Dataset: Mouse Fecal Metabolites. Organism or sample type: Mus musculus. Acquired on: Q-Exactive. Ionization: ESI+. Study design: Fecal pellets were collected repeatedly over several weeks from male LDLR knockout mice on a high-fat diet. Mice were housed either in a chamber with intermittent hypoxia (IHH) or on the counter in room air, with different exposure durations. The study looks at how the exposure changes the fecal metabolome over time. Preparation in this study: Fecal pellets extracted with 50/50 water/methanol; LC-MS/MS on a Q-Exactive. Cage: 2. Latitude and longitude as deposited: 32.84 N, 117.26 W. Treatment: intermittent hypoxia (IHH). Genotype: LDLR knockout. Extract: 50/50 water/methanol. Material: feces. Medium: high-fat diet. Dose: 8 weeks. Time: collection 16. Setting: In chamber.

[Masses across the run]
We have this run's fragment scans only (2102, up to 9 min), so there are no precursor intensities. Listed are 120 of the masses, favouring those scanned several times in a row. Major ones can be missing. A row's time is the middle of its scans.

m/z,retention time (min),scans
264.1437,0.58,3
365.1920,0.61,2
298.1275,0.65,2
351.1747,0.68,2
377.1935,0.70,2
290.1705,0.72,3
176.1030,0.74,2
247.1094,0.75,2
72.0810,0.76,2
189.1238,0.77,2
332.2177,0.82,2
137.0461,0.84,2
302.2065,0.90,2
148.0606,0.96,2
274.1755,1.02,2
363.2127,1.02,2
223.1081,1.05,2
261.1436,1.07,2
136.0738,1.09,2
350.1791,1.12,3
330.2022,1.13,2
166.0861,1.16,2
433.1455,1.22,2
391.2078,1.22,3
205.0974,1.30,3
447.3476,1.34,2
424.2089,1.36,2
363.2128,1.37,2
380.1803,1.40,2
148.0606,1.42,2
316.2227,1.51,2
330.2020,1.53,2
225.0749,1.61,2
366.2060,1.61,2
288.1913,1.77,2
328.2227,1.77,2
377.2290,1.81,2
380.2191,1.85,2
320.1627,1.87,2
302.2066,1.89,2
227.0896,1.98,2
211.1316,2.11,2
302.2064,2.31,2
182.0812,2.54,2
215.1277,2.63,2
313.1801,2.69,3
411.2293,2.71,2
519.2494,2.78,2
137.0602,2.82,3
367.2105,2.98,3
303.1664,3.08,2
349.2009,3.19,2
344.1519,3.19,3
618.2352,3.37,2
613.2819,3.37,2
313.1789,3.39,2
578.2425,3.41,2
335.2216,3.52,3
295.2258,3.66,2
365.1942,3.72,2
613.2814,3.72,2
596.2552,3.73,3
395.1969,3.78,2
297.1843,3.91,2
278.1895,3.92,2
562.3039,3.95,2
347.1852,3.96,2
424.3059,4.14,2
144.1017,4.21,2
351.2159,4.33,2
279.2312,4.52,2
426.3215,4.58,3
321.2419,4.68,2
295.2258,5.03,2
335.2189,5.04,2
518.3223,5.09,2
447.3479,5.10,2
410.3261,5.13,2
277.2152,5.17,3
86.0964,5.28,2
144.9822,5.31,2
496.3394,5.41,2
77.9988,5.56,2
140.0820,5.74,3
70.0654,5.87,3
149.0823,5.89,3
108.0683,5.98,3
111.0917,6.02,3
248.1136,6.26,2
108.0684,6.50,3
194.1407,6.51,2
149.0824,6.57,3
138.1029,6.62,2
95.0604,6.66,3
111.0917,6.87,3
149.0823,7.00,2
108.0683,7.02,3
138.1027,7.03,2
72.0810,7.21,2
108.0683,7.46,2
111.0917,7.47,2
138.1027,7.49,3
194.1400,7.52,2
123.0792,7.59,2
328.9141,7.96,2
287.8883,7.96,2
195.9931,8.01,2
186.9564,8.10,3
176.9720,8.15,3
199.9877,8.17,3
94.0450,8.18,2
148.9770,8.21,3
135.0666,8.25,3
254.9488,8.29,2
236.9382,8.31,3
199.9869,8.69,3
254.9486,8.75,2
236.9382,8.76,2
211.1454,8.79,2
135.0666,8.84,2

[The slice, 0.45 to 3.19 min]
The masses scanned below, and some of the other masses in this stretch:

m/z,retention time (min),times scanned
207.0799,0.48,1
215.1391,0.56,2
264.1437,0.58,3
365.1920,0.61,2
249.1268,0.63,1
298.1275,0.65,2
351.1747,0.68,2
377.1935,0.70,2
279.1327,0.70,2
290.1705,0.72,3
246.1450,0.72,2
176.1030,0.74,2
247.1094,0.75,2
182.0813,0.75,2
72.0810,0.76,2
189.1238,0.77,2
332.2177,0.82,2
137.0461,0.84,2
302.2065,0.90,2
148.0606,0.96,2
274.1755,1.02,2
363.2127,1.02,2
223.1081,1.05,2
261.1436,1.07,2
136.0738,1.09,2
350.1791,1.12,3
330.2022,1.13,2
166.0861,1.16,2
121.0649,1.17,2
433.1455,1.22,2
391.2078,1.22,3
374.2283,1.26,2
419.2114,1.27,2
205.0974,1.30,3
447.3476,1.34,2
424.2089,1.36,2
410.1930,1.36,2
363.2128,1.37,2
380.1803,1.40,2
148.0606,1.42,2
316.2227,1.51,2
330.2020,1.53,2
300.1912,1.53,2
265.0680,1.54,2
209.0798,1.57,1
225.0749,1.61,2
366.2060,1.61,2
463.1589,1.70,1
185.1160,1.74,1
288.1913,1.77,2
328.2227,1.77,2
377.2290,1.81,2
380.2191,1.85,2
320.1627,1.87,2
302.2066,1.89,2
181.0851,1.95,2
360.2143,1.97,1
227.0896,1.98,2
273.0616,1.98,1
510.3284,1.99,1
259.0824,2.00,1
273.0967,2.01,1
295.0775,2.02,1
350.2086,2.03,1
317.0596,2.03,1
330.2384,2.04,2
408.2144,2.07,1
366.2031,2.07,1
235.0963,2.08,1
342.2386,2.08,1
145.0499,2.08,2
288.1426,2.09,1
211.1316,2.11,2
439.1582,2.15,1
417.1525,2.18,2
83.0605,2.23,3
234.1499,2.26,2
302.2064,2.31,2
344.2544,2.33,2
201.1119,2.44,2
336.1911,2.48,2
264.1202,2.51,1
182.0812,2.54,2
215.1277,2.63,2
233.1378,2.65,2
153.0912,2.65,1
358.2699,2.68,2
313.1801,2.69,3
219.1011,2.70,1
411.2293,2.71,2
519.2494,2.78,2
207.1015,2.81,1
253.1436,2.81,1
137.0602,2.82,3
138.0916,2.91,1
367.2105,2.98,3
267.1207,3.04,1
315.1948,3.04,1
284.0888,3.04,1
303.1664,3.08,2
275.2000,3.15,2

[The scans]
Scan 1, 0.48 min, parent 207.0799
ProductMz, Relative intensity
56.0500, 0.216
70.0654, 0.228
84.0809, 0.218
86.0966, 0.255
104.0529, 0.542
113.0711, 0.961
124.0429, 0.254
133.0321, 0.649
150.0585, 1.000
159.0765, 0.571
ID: [M+H]+ of Glycyl-dl-methionine (C7H14N2O3S); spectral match. N(C(=O)CN)C(CCSC)C(=O)O Regioisomers cannot be ruled out by MS2.
Annotated peaks:
  56.0500: C3H6N+
  70.0654: C4H8N+
  84.0809: C5H10N+
  86.0966: C5H12N+
  104.0529: C4H10NS+
  113.0711: C5H9N2O+
  133.0321: C5H9O2S+ (*C(CCSC)C(=O)O)
  150.0585: C5H12NO2S+ (*NC(CCSC)C(=O)O)
  159.0765: C6H11N2O3+

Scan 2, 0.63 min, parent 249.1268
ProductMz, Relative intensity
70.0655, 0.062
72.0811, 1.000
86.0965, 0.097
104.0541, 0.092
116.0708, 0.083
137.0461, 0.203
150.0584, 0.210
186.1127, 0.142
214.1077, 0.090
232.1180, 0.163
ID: The ion is C10H21N2O3S+. Class: Carboxylic acids and derivatives.
Annotated peaks:
  70.0655: C4H8N+
  72.0811: C4H10N+
  86.0965: C5H12N+
  116.0708: C5H10NO2+
  150.0584: C5H12NO2S+
  186.1127: C9H16NO3+

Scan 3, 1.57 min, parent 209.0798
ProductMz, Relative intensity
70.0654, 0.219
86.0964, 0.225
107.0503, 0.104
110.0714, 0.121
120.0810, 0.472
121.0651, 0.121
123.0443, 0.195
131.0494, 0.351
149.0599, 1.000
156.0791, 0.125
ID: Losses from the precursor: C2H4O2 to 149.0599. By mass alone: 70.0654 C4H8N+. Often a marker: 70.0654 (proline immonium); isomers are possible.

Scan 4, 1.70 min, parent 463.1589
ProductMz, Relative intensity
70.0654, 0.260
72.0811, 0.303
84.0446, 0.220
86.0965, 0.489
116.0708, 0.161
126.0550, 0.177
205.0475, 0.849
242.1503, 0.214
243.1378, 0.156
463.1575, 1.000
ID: By mass alone: 116.0708 C5H10NO2+, 86.0965 C5H12N+, 84.0446 C4H6NO+, 72.0811 C4H10N+, 70.0654 C4H8N+. Often a marker: 86.0965 (leucine or isoleucine immonium), 84.0446 (glutamate or glutamine fragment), 70.0654 (proline immonium); isomers are possible. Tentative formulas, best first: C17H28N4O9P+, score 0.08.

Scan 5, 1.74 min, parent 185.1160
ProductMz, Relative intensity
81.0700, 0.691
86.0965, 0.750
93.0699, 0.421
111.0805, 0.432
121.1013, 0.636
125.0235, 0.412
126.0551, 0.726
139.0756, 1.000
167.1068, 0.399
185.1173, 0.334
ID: Losses from the precursor: H2O to 167.1068, CH2O2 + H2O to 121.1013. By mass alone: 121.1013 C9H13+, 93.0699 C7H9+, 81.0700 C6H9+.

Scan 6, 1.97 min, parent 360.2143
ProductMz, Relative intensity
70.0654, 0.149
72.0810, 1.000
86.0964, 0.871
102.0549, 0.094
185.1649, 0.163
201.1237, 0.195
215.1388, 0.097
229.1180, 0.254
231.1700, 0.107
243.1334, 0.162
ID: C16H30N3O6+; most likely C16H29N3O6 as [M+H]+. No structure assigned.
Possible structures for C16H29N3O6 [M+H]+ (probability):
  Val-Glu-Ile, CCC(C)C(NC(=O)C(CCC(=O)O)NC(=O)C(N)C(C)C)C(=O)O (0.07)
  Glu-Val-Ile, CCC(C)C(NC(=O)C(NC(=O)C(N)CCC(=O)O)C(C)C)C(=O)O (0.03)
  none of these (0.90)
Annotated peaks:
  70.0654: C4H8N+
  72.0810: C4H10N+
  86.0964: C5H12N+
  102.0549: C4H8NO2+
  185.1649: C10H21N2O+
  201.1237: C9H17N2O3+
  215.1388: C10H19N2O3+
  229.1180: C10H17N2O4+
  231.1700: C11H23N2O3+
  243.1334: C11H19N2O4+

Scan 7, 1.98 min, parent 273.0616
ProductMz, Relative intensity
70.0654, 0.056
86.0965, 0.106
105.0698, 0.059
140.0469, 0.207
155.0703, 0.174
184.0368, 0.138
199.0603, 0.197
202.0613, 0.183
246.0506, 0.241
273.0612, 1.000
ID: Tentative composition C12H9N4O4+. This scan alone may not settle the call.

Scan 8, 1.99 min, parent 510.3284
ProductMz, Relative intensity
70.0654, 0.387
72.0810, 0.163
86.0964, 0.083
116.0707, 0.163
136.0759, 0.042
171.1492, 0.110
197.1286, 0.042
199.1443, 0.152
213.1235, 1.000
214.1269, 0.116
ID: Tentatively CC(C)C(N)C(=O)NC(C(=O)NC(C(=O)N1CCCC1C(=O)N1CCCC1C(=O)O)C(C)C)C(C)C or a related isomer (C25H43N5O6, [M+H]+). Class: Polypeptides.
Annotated peaks:
  70.0654: C4H8N+
  72.0810: C4H10N+
  86.0964: C5H12N+
  116.0707: C5H10NO2+
  136.0759: C8H10NO+
  171.1492: C9H19N2O+
  197.1286: C10H17N2O2+
  199.1443: C10H19N2O2+
  213.1235: C10H17N2O3+

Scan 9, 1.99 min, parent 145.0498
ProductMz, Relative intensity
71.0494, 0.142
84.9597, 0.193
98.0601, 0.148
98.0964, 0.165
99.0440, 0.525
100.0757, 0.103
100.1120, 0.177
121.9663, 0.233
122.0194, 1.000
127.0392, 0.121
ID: The ion is C6H9O4+. Some main peaks are unassigned, so the spectrum may be mixed.

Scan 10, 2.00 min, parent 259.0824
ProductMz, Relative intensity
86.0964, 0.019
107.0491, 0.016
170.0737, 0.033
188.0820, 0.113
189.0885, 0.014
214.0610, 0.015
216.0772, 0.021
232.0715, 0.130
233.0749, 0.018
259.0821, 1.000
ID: C12H11N4O3+; most likely C12H10N4O3 as [M+H]+. No structure assigned. Class: Pteridines and derivatives.
Possible structures for C12H10N4O3 [M+H]+ (probability):
  11-hydroxylumichrome, Cc1cc2nc3[nH]c(=O)[nH]c(=O)c3nc2cc1CO (0.17)
  8-methoxy-7-methyl-1H-benzo[g]pteridine-2,4-dione, COc1cc2nc3[nH]c(=O)[nH]c(=O)c3nc2cc1C (0.04)
  8-(hydroxymethyl)-7-methyl-1H-benzo[g]pteridine-2,4-dione, Cc1cc2nc3c(=O)[nH]c(=O)nc-3[nH]c2cc1CO (in silico) (0.03)
  none of these (0.76)
Annotated peaks:
  107.0491: C7H7O+
  188.0820: C10H10N3O+
  189.0885: C10H11N3O+•
  214.0610: C11H8N3O2+
  216.0772: C11H10N3O2+
  232.0715: C11H10N3O3+
  259.0821: C12H11N4O3+ precursor

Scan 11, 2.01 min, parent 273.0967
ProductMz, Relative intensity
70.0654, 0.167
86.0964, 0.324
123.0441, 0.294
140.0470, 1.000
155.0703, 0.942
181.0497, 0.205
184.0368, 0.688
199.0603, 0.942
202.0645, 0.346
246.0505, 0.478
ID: By mass alone: 86.0964 C5H12N+, 70.0654 C4H8N+. Often a marker: 86.0964 (leucine or isoleucine immonium), 70.0654 (proline immonium); isomers are possible.

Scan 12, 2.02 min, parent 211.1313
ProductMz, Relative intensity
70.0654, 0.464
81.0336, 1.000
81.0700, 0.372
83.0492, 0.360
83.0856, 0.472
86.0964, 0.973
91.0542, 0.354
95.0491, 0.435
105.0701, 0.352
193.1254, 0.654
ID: By mass alone: 105.0701 C8H9+, 91.0542 C7H7+, 86.0964 C5H12N+, 83.0856 C6H11+, 81.0700 C6H9+. Often a marker: 91.0542 (benzyl or tropylium), 86.0964 (leucine or isoleucine immonium); isomers are possible.

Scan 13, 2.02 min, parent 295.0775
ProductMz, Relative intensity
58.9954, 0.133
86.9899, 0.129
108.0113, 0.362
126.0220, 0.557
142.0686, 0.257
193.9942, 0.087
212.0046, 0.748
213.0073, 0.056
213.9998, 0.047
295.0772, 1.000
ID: The ion is C12H16NaO7+. This ion alone may not settle the call. Some main peaks are unassigned, so the spectrum may be mixed.

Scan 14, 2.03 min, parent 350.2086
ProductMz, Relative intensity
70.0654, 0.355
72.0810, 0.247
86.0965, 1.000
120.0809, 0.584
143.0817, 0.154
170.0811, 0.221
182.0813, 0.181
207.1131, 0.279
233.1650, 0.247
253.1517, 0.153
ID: C18H28N3O4+; most likely C18H27N3O4 as [M+H]+. No structure assigned.
Possible structures for C18H27N3O4 [M+H]+ (probability):
  Leu-Ala-Phe, CC(C)CC(N)C(=O)NC(C)C(=O)NC(Cc1ccccc1)C(=O)O (0.10)
  Ile-Ala-Phe, CCC(C)C(N)C(=O)NC(C)C(=O)NC(Cc1ccccc1)C(=O)O (0.03)
  none of these (0.87)
Annotated peaks:
  70.0654: C4H8N+
  72.0810: C4H10N+
  86.0965: C5H12N+
  120.0809: C8H10N+
  143.0817: C6H11N2O2+
  170.0811: C8H12NO3+
  182.0813: C9H12NO3+
  207.1131: C11H15N2O2+
  233.1650: C14H21N2O+

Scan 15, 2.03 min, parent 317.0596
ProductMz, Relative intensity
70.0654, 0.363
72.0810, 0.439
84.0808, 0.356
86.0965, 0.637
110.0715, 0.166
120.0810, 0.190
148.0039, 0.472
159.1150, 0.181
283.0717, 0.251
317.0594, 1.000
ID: C10H18N2NaO4S2+; most likely C10H18N2O4S2 as [M+Na]+. No structure assigned. This ion alone may not settle the call.
Annotated peaks:
  70.0654: C4H8N+
  72.0810: C4H10N+
  84.0808: C5H10N+
  86.0965: C5H12N+
  120.0810: C8H10N+
  283.0717: C10H16N2NaO4S+
  317.0594: C10H18N2NaO4S2+ precursor

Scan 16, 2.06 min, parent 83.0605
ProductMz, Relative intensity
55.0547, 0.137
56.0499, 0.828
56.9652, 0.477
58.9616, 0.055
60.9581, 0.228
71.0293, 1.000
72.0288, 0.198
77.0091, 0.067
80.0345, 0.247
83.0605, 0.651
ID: The ion is C4H7N2+. This scan alone may not settle the call. Some main peaks are unassigned, so the spectrum may be mixed.

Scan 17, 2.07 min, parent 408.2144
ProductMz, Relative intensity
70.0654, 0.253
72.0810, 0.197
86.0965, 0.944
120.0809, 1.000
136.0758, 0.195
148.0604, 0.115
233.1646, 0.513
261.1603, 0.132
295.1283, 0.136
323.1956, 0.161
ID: Tentatively Leu-Glu-Phe, CC(C)CC(N)C(=O)NC(CCC(=O)O)C(=O)NC(Cc1ccccc1)C(=O)O or a related isomer (C20H29N3O6, [M+H]+).
Annotated peaks:
  70.0654: C4H8N+
  72.0810: C4H10N+
  86.0965: C5H12N+
  120.0809: C8H10N+
  136.0758: C8H10NO+
  148.0604: C5H10NO4+
  233.1646: C14H21N2O+
  261.1603: C15H21N2O2+
  295.1283: C14H19N2O5+
  323.1956: C17H27N2O4+

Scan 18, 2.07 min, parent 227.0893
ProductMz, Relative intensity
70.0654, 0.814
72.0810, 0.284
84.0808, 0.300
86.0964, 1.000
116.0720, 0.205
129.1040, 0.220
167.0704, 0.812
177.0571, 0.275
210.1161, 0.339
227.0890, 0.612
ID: By mass alone: 84.0808 C5H10N+, 72.0810 C4H10N+, 70.0654 C4H8N+. Often a marker: 84.0808 (lysine or pipecolate immonium), 70.0654 (proline immonium); isomers are possible.

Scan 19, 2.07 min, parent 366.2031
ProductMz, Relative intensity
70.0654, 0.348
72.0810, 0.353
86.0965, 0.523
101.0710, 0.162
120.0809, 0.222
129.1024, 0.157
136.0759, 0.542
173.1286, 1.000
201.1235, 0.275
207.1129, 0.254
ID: Tentatively Thr-Val-Phe, CC(C)C(NC(=O)C(N)C(C)O)C(=O)NC(Cc1ccccc1)C(=O)O or a related isomer (C18H27N3O5, [M+H]+).
Annotated peaks:
  70.0654: C4H8N+
  72.0810: C4H10N+
  86.0965: C5H12N+
  101.0710: C4H9N2O+
  120.0809: C8H10N+
  129.1024: C6H13N2O+
  136.0759: C8H10NO+
  173.1286: C8H17N2O2+
  201.1235: C9H17N2O3+
  207.1129: C11H15N2O2+

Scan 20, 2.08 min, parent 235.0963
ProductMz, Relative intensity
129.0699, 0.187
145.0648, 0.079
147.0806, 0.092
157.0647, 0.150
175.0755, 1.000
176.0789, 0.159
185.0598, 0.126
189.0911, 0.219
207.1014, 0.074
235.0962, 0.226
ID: The ion is C13H15O4+.
Annotated peaks:
  129.0699: C10H9+
  145.0648: C10H9O+
  147.0806: C10H11O+
  157.0647: C11H9O+
  175.0755: C11H11O2+
  185.0598: C12H9O2+
  189.0911: C12H13O2+
  207.1014: C12H15O3+
  235.0962: C13H15O4+ precursor

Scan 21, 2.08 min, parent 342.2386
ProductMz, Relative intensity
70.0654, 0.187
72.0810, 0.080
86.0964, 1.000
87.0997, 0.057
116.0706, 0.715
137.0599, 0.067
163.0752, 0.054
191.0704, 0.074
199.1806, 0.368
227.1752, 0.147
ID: Tentatively Ile-Ile-Pro, CCC(C)C(N)C(=O)NC(C(=O)N1CCCC1C(=O)O)C(C)CC or a related isomer (C17H31N3O4, [M+H]+).
Possible structures for C17H31N3O4 [M+H]+ (probability):
  Ile-Ile-Pro, CCC(C)C(N)C(=O)NC(C(=O)N1CCCC1C(=O)O)C(C)CC (0.25)
  Ile-Leu-Pro, CCC(C)C(N)C(=O)NC(CC(C)C)C(=O)N1CCCC1C(=O)O (0.08)
  Leu-Ile-Pro, CCC(C)C(NC(=O)C(N)CC(C)C)C(=O)N1CCCC1C(=O)O (0.05)
  Leu-Leu-Pro, CC(C)CC(N)C(=O)NC(CC(C)C)C(=O)N1CCCC1C(=O)O (0.05)
  none of these (0.57)
Annotated peaks:
  70.0654: C4H8N+
  72.0810: C4H10N+
  86.0964: C5H12N+
  116.0706: C5H10NO2+
  137.0599: C8H9O2+
  163.0752: C10H11O2+
  199.1806: C11H23N2O+
  227.1752: C12H23N2O2+

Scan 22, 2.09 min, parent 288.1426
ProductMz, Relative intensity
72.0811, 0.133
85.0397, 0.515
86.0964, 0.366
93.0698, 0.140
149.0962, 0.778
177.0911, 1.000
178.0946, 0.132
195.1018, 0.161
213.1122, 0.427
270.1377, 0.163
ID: C13H22NO6+; most likely C13H21NO6 as [M+H]+. No structure assigned.
Annotated peaks:
  72.0811: C4H10N+
  86.0964: C5H12N+
  93.0698: C7H9+
  149.0962: C10H13O+
  177.0911: C11H13O2+
  195.1018: C11H15O3+
  213.1122: C11H17O4+

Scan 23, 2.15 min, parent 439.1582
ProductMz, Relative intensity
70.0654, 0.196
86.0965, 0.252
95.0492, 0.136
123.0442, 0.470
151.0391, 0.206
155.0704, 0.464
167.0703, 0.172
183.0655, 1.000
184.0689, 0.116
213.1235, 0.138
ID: By mass alone: 86.0965 C5H12N+, 70.0654 C4H8N+. Often a marker: 86.0965 (leucine or isoleucine immonium), 70.0654 (proline immonium); isomers are possible.

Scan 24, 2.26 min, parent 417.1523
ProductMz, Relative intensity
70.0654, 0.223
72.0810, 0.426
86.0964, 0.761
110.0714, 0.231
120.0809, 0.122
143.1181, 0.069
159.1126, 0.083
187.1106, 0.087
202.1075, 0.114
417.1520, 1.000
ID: By mass alone: 120.0809 C8H10N+, 86.0964 C5H12N+, 72.0810 C4H10N+, 70.0654 C4H8N+. Often a marker: 120.0809 (phenylalanine immonium), 86.0964 (leucine or isoleucine immonium), 70.0654 (proline immonium); isomers are possible.

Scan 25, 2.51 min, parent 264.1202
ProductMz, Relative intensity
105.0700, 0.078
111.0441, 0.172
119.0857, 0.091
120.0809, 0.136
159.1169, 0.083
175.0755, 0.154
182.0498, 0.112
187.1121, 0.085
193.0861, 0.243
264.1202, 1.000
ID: The ion is C12H19NNaO4+. This ion alone may not settle the call.
Annotated peaks:
  105.0700: C8H9+
  111.0441: C6H7O2+
  119.0857: C9H11+
  120.0809: C8H10N+
  175.0755: C11H11O2+
  193.0861: C11H13O3+
  264.1202: C12H19NNaO4+ precursor

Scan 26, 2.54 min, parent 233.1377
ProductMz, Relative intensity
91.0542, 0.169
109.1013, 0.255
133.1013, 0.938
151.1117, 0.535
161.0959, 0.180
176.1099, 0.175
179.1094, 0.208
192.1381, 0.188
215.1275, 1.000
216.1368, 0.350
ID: Formula only (level 4): C11H20O5, [M+H]+.
Annotated peaks:
  91.0542: C7H7+
  109.1013: C8H13+
  133.1013: C10H13+
  151.1117: C10H15O+
  161.0959: C11H13O+
  215.1275: C11H19O4+

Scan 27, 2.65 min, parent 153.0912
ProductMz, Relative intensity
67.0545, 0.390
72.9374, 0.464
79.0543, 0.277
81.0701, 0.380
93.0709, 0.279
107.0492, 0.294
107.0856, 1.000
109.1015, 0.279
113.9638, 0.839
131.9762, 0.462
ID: The ion is C9H13O2+.
Annotated peaks:
  67.0545: C5H7+
  79.0543: C6H7+
  81.0701: C6H9+
  93.0709: C7H9+
  107.0492: C7H7O+
  107.0856: C8H11+
  109.1015: C8H13+

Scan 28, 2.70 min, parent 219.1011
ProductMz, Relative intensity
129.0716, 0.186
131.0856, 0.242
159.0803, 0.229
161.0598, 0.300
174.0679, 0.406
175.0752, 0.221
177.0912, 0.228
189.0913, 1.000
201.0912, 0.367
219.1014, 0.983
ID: The ion is C13H15O3+.
Annotated peaks:
  131.0856: C10H11+
  159.0803: C11H11O+
  161.0598: C10H9O2+
  174.0679: C11H10O2+•
  175.0752: C11H11O2+
  177.0912: C11H13O2+
  189.0913: C12H13O2+
  201.0912: C13H13O2+
  219.1014: C13H15O3+ precursor

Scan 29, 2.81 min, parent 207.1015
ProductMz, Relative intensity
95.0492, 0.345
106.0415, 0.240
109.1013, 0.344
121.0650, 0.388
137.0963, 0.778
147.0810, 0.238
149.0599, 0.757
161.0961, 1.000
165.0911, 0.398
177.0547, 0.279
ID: The ion is C12H15O3+.
Annotated peaks:
  95.0492: C6H7O+
  106.0415: C7H6O+•
  109.1013: C8H13+
  121.0650: C8H9O+
  137.0963: C9H13O+
  147.0810: C10H11O+
  149.0599: C9H9O2+
  161.0961: C11H13O+
  165.0911: C10H13O2+
  177.0547: C10H9O3+

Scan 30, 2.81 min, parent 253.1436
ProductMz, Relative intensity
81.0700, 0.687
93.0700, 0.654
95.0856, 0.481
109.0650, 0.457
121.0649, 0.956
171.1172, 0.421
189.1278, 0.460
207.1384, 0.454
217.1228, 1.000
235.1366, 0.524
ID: Level 3: related to the [M+H]+ ion of Burrodin, C=C1C(=O)OC2CC(C)C3C(O)CC(=O)C3(C)CC12, with -C (-12.0000 Da). Likely C14H20O4, observed as [M+H]+. Treat the relationship as a lead only.
Annotated peaks:
  81.0700: C6H9+
  93.0700: C7H9+
  95.0856: C7H11+
  109.0650: C7H9O+
  121.0649: C8H9O+
  171.1172: C13H15+
  189.1278: C13H17O+
  207.1384: C13H19O2+
  217.1228: C14H17O2+

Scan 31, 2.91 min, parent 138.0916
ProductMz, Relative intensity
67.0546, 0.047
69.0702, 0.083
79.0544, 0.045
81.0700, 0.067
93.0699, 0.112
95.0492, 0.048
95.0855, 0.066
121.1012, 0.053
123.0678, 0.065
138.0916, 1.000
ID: The ion is C8H12NO+.
Annotated peaks:
  67.0546: C5H7+
  69.0702: C5H9+
  79.0544: C6H7+
  81.0700: C6H9+
  93.0699: C7H9+
  95.0492: C6H7O+
  95.0855: C7H11+
  123.0678: C7H9NO+•
  138.0916: C8H12NO+ precursor

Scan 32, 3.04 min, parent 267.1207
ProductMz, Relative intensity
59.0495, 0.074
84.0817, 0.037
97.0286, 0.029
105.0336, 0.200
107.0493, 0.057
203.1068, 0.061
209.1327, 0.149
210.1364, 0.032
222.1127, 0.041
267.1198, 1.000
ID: By mass alone: 84.0817 C5H10N+, 59.0495 C3H7O+. Often a marker: 84.0817 (lysine or pipecolate immonium); isomers are possible.

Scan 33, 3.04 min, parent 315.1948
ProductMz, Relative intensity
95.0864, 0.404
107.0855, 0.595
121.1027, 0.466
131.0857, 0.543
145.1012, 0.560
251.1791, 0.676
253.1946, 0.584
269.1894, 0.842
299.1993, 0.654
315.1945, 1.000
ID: Losses from the precursor: CH2O2 to 269.1894, CH2O2 + H2O to 251.1791. By mass alone: 145.1012 C11H13+, 131.0857 C10H11+, 107.0855 C8H11+, 95.0864 C7H11+.

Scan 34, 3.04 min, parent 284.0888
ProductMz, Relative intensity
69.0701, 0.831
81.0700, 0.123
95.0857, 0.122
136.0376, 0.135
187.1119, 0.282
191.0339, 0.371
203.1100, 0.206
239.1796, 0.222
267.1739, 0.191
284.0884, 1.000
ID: Tentative composition C14H15NNaO4+.
Annotated peaks:
  69.0701: C5H9+
  81.0700: C6H9+
  95.0857: C7H11+
  136.0376: C5H7NNaO2+
  187.1119: C13H15O+
  191.0339: C10H7O4+
  284.0884: C14H15NNaO4+ precursor

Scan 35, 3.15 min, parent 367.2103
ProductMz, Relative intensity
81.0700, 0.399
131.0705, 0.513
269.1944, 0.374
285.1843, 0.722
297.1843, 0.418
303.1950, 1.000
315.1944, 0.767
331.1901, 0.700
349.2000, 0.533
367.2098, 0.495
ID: Losses from the precursor: H2O to 349.2000, 2 H2O to 331.1901, CH2O2 + H2O to 303.1950. By mass alone: 81.0700 C6H9+.

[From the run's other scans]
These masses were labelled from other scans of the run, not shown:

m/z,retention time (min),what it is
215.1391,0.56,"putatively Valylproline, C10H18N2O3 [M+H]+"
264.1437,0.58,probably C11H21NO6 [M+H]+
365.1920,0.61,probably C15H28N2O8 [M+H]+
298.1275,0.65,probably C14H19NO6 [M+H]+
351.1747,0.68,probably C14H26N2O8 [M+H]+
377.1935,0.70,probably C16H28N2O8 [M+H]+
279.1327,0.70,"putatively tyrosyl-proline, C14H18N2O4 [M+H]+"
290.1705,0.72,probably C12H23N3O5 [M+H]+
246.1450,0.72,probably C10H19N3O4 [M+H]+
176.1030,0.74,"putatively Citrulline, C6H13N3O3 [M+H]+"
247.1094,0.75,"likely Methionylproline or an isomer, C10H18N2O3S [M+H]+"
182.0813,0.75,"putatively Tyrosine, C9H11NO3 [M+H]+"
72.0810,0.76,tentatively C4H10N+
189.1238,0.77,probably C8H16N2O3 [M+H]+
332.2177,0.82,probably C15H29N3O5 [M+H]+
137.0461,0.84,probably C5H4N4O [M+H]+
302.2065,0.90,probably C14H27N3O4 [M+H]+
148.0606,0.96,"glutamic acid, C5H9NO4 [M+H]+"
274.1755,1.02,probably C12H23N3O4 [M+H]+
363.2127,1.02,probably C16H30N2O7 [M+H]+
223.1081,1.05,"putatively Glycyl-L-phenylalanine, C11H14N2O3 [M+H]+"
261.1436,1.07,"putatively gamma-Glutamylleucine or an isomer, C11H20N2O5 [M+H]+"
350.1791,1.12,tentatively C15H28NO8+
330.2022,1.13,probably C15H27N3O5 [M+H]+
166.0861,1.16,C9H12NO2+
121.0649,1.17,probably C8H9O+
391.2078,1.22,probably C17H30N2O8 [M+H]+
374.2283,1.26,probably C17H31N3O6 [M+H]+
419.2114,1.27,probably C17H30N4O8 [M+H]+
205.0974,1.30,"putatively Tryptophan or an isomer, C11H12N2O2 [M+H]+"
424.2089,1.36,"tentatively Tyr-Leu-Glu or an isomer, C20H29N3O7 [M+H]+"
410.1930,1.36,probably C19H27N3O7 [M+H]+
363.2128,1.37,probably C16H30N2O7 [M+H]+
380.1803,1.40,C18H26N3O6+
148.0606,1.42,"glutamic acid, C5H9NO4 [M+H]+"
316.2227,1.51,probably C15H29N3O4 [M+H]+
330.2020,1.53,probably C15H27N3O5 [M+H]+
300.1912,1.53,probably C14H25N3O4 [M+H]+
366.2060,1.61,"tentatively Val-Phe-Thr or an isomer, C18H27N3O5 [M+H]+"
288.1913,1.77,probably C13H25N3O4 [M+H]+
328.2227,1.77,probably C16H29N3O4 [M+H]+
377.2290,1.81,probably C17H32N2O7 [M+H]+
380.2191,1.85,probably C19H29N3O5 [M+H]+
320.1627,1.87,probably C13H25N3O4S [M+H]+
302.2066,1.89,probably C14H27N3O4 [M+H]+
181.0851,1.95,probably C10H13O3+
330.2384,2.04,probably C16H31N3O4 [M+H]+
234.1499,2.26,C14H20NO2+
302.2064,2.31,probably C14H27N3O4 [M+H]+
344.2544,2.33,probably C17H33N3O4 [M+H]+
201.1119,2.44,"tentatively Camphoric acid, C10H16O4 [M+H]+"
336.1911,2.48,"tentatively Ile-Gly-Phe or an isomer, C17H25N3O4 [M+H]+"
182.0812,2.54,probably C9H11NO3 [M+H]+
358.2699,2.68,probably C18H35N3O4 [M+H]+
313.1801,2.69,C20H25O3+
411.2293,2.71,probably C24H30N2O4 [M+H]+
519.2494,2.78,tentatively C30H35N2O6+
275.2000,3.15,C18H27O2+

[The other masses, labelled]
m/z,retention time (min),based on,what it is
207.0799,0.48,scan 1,"putatively Glycyl-dl-methionine, C7H14N2O3S [M+H]+"
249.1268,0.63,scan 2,C10H21N2O3S+
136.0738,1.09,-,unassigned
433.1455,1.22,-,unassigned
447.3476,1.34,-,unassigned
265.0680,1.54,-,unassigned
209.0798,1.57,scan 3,unassigned
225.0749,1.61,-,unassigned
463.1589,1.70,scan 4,unassigned
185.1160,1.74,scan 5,unassigned
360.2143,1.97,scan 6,probably C16H29N3O6 [M+H]+
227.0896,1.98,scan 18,unassigned
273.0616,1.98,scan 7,tentatively C12H9N4O4+
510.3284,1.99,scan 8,"tentatively CC(C)C(N)C(=O)NC(C(=O)NC(C(=O)N1CCCC1C(=O)N1CCCC1C(=O)O)C(C)C)C(C)C or an isomer, C25H43N5O6 [M+H]+"
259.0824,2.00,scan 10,probably C12H10N4O3 [M+H]+
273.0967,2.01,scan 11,unassigned
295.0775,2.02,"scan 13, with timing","probably C12H16NaO7+ (the spectrum may be mixed), though it may just be [M+H]+ of the molecule that gives 317.0596 (C10H18N2O4S2)"
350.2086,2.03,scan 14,probably C18H27N3O4 [M+H]+
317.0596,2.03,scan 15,probably C10H18N2O4S2 [M+Na]+
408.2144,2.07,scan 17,"tentatively Leu-Glu-Phe or an isomer, C20H29N3O6 [M+H]+"
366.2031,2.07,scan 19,"tentatively Thr-Val-Phe or an isomer, C18H27N3O5 [M+H]+"
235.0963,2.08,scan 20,C13H15O4+
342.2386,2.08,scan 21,"tentatively Ile-Ile-Pro or an isomer, C17H31N3O4 [M+H]+"
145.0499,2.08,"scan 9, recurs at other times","probably C6H9O4+ (the spectrum may be mixed) (perhaps background, or a peak's tail)"
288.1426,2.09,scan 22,probably C13H21NO6 [M+H]+
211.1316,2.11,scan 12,unassigned
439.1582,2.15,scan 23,unassigned
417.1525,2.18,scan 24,unassigned
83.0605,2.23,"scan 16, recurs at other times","probably C4H7N2+ (the spectrum may be mixed) (perhaps background, or a peak's tail)"
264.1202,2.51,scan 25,probably C12H19NNaO4+
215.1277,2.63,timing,probably [M+H-H2O]+ of the molecule that gives 233.1378 (C11H20O5)
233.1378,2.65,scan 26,probably C11H20O5 [M+H]+
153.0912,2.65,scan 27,C9H13O2+
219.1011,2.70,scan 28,C13H15O3+
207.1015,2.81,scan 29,C12H15O3+
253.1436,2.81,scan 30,probably C14H20O4 [M+H]+
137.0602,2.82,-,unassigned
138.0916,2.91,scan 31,C8H12NO+
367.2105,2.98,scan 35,unassigned
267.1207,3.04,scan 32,unassigned
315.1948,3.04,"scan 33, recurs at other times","unassigned (perhaps background, or a peak's tail)"
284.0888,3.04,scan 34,tentatively C14H15NNaO4+
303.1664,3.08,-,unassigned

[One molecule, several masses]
- At 2.65 min, 2 masses probably come from one molecule, C11H20O5: 233.1378 [M+H]+ and 215.1277 [M+H-H2O]+.